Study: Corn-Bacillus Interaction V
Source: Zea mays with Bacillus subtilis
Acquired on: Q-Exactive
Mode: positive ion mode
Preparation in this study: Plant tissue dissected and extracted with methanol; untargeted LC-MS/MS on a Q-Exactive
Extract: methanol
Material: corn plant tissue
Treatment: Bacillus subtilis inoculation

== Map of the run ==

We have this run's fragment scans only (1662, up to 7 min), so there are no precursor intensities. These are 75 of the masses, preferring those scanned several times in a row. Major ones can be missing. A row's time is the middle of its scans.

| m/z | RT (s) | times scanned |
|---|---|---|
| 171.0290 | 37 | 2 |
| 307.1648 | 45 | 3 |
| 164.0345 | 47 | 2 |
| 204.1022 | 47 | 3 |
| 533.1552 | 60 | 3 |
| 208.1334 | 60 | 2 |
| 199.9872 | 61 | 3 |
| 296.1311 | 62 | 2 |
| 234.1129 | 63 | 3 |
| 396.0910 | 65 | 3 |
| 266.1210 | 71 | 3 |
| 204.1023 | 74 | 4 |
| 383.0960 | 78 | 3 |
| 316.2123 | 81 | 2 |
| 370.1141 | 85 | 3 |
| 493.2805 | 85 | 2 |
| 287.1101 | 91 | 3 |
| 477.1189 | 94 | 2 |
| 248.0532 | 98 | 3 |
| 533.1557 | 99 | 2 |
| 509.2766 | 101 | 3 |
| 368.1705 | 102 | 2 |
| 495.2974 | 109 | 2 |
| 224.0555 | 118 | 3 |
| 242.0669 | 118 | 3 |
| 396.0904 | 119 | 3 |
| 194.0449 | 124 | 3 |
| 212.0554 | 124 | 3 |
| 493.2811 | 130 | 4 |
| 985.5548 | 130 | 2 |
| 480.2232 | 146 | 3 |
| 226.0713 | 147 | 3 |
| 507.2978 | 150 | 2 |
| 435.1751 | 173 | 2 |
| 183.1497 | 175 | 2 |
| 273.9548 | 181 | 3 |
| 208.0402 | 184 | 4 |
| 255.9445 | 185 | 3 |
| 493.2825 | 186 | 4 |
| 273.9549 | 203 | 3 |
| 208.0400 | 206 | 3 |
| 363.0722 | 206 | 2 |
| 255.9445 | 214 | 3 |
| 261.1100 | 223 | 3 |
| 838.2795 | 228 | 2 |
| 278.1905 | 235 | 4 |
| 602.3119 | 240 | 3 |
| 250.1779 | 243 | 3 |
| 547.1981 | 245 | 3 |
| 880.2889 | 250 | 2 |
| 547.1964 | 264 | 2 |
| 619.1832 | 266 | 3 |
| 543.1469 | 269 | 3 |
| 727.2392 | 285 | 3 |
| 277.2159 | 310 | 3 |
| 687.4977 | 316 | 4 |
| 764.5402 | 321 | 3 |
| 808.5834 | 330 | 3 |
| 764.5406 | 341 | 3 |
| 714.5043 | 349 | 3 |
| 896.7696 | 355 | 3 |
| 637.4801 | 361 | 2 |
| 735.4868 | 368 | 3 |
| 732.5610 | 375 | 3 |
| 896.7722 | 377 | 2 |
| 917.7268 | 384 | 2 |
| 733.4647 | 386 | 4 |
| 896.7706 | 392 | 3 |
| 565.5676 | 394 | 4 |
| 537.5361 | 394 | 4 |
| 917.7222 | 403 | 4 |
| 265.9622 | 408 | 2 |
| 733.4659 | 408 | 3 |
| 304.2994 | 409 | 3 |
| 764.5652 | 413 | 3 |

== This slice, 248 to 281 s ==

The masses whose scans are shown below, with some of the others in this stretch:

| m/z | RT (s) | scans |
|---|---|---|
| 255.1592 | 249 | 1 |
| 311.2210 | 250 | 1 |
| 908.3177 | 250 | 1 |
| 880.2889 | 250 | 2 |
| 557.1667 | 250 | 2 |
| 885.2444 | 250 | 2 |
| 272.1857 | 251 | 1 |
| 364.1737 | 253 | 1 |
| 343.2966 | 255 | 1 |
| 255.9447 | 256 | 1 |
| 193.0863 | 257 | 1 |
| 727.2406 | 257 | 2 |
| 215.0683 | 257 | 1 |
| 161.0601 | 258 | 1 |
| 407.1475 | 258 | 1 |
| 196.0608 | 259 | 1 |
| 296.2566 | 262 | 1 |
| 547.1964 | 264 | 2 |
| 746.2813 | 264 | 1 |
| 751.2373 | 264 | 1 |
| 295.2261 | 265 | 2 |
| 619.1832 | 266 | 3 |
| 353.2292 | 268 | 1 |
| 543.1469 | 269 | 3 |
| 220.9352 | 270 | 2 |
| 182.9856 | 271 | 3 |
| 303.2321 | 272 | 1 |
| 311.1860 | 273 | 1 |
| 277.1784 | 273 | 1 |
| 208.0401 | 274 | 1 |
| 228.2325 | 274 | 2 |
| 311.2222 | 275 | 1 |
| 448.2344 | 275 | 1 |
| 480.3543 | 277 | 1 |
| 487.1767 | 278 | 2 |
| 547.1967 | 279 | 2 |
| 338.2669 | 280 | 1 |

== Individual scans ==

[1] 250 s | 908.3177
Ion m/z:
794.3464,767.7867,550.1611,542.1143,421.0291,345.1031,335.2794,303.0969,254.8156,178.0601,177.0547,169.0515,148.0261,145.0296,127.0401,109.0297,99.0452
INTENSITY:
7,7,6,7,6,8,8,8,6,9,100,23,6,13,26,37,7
Ion formula C42H54NO21+; adduct and structure open. Confidence 0.98.
Peaks:
  550.1611 = C18H32NO18+
  542.1143 = C22H24NO15+
  345.1031 = C11H21O12+
  335.2794 = C18H39O5+
  177.0547 = C10H9O3+
  169.0515 = C11H7NO+•
  127.0401 = C6H7O3+

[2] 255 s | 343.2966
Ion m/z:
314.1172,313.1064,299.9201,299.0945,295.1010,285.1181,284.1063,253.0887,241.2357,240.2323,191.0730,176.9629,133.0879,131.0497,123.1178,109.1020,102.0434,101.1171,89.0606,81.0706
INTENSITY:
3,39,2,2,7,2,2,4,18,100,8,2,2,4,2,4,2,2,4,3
Ion formula C19H39N2O3+; adduct and structure open. Confidence 0.97.
Peaks:
  240.2323 = C15H30NO+

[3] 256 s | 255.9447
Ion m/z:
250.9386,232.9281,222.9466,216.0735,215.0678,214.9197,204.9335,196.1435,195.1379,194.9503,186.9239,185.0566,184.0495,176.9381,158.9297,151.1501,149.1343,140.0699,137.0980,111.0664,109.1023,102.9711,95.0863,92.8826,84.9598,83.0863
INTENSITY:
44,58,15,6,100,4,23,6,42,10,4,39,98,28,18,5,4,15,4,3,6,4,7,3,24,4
Reads as inorganic or metal-containing ion. This scan alone may not settle the call. Confidence 0.78.

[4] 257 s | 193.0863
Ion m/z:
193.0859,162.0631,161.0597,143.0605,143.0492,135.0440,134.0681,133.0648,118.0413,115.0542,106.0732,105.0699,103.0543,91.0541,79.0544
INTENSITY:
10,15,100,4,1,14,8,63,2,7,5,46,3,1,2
Ion formula C11H13O3+; adduct and structure open. Confidence 1.00.
Peaks:
  193.0859 = C11H13O3+ precursor
  161.0597 = C10H9O2+ (loss of CH4O)
  135.0440 = C8H7O2+ (loss of C3H6O)
  133.0648 = C9H9O+ (loss of C2H4O2)
  115.0542 = C9H7+ (loss of C2H6O3)
  105.0699 = C8H9+ (loss of C3H4O3)

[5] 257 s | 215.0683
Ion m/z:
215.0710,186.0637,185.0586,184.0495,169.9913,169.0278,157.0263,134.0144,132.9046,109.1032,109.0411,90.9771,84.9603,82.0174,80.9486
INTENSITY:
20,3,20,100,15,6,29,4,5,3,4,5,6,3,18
Ion formula C11H12NaO3+; adduct and structure open. This ion alone may not settle the call. Confidence 0.98.
Peaks:
  185.0586 = C10H10NaO2+ (loss of CH2O)
  184.0495 = C10H9NaO2+•
  157.0263 = C8H6NaO2+ (loss of C3H6O)

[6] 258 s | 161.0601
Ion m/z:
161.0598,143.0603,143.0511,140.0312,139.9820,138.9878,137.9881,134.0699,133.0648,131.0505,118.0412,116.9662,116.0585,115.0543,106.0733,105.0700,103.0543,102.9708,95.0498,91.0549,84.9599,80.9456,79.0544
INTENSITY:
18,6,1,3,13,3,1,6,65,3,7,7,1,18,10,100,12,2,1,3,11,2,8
Ion formula C10H9O2+; adduct and structure open. May be an in-source fragment. Confidence 1.00.
Peaks:
  161.0598 = C10H9O2+ precursor
  133.0648 = C9H9O+ (loss of CO)
  115.0543 = C9H7+ (loss of CH2O2)
  105.0700 = C8H9+ (loss of C2O2)
  103.0543 = C8H7+ (loss of C2H2O2)
  79.0544 = C6H7+ (loss of C4H2O2)

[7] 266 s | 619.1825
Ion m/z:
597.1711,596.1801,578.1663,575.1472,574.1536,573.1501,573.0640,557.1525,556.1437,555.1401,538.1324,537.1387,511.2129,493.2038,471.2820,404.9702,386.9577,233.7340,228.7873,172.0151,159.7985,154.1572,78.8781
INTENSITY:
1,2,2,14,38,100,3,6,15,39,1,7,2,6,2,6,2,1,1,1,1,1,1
Formula C26H28ClFN8O7 ([M+H]+), rings plus double bonds: 16. No structure assigned.
Peaks:
  575.1472 = C25H25ClFN6O7+ (loss of CH4N2)
  573.1501 = C25H25ClFN7O6+•
  557.1525 = C25H26ClN6O7+ (loss of CH3FN2)
  555.1401 = C25H24ClN6O7+ (loss of CH5FN2)

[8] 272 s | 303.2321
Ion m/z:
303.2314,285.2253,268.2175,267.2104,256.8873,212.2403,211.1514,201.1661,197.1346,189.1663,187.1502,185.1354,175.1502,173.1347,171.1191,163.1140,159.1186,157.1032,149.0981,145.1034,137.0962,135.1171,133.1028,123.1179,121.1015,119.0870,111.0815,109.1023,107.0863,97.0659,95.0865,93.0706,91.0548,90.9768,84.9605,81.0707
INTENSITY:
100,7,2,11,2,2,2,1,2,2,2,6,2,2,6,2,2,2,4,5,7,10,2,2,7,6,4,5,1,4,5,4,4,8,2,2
Ion formula C20H31O2+; adduct and structure open.

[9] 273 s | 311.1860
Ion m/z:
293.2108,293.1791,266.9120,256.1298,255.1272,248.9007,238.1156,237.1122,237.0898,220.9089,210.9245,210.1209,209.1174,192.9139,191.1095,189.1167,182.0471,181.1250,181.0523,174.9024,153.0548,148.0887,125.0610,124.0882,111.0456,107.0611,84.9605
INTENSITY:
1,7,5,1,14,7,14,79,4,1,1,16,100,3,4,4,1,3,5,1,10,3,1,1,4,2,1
Best ion formula, uncertain: C17H27O5+. This scan alone may not settle the call. Confidence 0.81.
Peaks:
  237.1122 = C13H17O4+ (loss of C4H10O)
  209.1174 = C12H17O3+
  153.0548 = C8H9O3+

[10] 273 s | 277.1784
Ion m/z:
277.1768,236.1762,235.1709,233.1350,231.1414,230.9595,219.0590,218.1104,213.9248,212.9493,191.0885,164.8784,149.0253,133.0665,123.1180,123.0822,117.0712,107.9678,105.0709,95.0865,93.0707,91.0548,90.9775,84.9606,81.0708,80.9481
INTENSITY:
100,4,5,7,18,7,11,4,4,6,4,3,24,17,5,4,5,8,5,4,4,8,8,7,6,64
Fragments with one fitting formula: 95.0865 C7H11+, 93.0707 C7H9+, 81.0708 C6H9+. No formula scored well. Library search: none.

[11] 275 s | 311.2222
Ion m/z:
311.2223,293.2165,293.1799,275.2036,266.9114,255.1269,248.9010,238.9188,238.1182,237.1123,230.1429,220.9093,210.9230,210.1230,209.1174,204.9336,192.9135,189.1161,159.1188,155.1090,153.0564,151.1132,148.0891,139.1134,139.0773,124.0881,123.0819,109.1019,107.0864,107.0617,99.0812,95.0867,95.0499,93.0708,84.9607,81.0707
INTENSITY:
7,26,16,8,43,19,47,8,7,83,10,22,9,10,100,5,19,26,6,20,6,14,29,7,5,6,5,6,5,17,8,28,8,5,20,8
Best ion formula, uncertain: C18H31O4+. Much of the strong signal is not assigned to this ion.

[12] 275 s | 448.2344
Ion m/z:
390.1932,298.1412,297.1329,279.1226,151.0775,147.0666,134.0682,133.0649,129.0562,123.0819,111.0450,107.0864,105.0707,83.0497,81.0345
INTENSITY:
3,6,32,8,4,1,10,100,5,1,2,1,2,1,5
Ion C24H34NO7+, likely [M+NH4]+ of C24H30O7; structure open. Confidence 0.91.
Peaks:
  297.1329 = C15H21O6+
  279.1226 = C15H19O5+
  133.0649 = C9H9O+
  81.0345 = C5H5O+

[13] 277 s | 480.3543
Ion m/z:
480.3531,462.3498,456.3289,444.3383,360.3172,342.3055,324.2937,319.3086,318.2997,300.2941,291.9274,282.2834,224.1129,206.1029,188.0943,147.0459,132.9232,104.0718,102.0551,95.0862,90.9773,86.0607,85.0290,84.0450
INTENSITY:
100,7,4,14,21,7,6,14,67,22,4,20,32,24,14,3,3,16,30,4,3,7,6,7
Ion C24H50NO8+, likely [M+H]+ of C24H49NO8; structure open. This scan alone may not settle the call. Confidence 0.90.
Peaks:
  480.3531 = C24H50NO8+ precursor
  318.2997 = C18H40NO3+
  224.1129 = C8H18NO6+
  206.1029 = C8H16NO5+
  102.0551 = C4H8NO2+
  95.0862 = C7H11+
  86.0607 = C4H8NO+
  85.0290 = C4H5O2+
  84.0450 = C4H6NO+

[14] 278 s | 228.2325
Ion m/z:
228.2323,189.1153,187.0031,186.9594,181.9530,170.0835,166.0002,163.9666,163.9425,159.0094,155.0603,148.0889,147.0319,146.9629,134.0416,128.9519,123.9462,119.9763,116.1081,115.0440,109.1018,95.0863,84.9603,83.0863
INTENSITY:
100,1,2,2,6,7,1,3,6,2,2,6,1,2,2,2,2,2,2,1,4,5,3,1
Best ion formula, uncertain: C14H30NO+. This scan alone may not settle the call.

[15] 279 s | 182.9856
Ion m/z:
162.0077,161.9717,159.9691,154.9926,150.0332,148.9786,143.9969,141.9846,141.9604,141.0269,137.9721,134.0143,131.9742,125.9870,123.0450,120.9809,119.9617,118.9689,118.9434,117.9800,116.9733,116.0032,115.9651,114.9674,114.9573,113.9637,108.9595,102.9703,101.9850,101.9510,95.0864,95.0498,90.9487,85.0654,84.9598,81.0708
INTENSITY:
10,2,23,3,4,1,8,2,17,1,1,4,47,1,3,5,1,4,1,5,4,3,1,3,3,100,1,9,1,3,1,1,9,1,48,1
Reads as inorganic or metal-containing ion. Confidence 0.80.

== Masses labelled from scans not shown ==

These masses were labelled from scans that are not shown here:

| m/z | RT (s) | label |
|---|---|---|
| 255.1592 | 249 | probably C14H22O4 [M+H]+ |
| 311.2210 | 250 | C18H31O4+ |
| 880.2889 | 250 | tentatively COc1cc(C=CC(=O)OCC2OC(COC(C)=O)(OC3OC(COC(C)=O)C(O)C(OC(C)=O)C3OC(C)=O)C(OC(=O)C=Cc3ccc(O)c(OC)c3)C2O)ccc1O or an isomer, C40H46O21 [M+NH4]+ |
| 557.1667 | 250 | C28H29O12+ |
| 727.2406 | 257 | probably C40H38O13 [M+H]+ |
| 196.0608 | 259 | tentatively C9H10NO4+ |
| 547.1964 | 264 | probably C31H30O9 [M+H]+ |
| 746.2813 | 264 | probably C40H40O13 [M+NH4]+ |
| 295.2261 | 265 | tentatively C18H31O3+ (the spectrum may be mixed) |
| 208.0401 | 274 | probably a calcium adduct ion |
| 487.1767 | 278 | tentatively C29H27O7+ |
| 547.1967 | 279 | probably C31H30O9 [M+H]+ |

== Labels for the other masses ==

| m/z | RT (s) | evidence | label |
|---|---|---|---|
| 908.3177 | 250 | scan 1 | C42H54NO21+ |
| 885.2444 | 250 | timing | probably [M+Na]+ of the molecule that gives 880.2889 (C40H46O21) |
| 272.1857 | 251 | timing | probably [M+NH4]+ of the molecule that gives 255.1592 (C14H22O4) |
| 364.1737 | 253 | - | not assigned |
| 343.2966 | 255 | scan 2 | C19H39N2O3+ |
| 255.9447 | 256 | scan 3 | probably an inorganic or metal-containing ion |
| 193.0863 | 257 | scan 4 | C11H13O3+ |
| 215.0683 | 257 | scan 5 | probably C11H12NaO3+ |
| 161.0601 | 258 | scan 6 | C10H9O2+ |
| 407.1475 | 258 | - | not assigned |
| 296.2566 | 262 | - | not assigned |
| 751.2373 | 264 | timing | probably [M+Na]+ of the molecule that gives 746.2813 (C40H40O13) |
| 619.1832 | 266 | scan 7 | probably C26H28ClFN8O7 [M+H]+ |
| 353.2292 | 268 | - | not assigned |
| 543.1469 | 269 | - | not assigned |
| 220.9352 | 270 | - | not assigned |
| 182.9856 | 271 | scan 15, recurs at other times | probably an inorganic or metal-containing ion (perhaps background, or a peak's tail) |
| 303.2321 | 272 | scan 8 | probably C20H31O2+ |
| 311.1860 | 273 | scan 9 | tentatively C17H27O5+ |
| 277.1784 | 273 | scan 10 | not assigned |
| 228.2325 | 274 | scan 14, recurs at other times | tentatively C14H30NO+ (perhaps background, or a peak's tail) |
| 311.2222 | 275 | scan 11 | tentatively C18H31O4+ (the spectrum may be mixed) |
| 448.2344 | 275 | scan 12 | probably C24H30O7 [M+NH4]+ |
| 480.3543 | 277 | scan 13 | probably C24H49NO8 [M+H]+ |
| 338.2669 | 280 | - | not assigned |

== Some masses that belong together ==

- At 249 s, 2 masses probably come from one molecule, C14H22O4: 255.1592 [M+H]+ and 272.1857 [M+NH4]+.
- At 250 s, 2 masses probably come from one molecule, tentatively COc1cc(C=CC(=O)OCC2OC(COC(C)=O)(OC3OC(COC(C)=O)C(O)C(OC(C)=O)C3OC(C)=O)C(OC(=O)C=Cc3ccc(O)c(OC)c3)C2O)ccc1O or an isomer (C40H46O21): 880.2889 [M+NH4]+ and 885.2444 [M+Na]+.
- At 264 s, 2 masses probably come from one molecule, C40H40O13: 746.2813 [M+NH4]+ and 751.2373 [M+Na]+.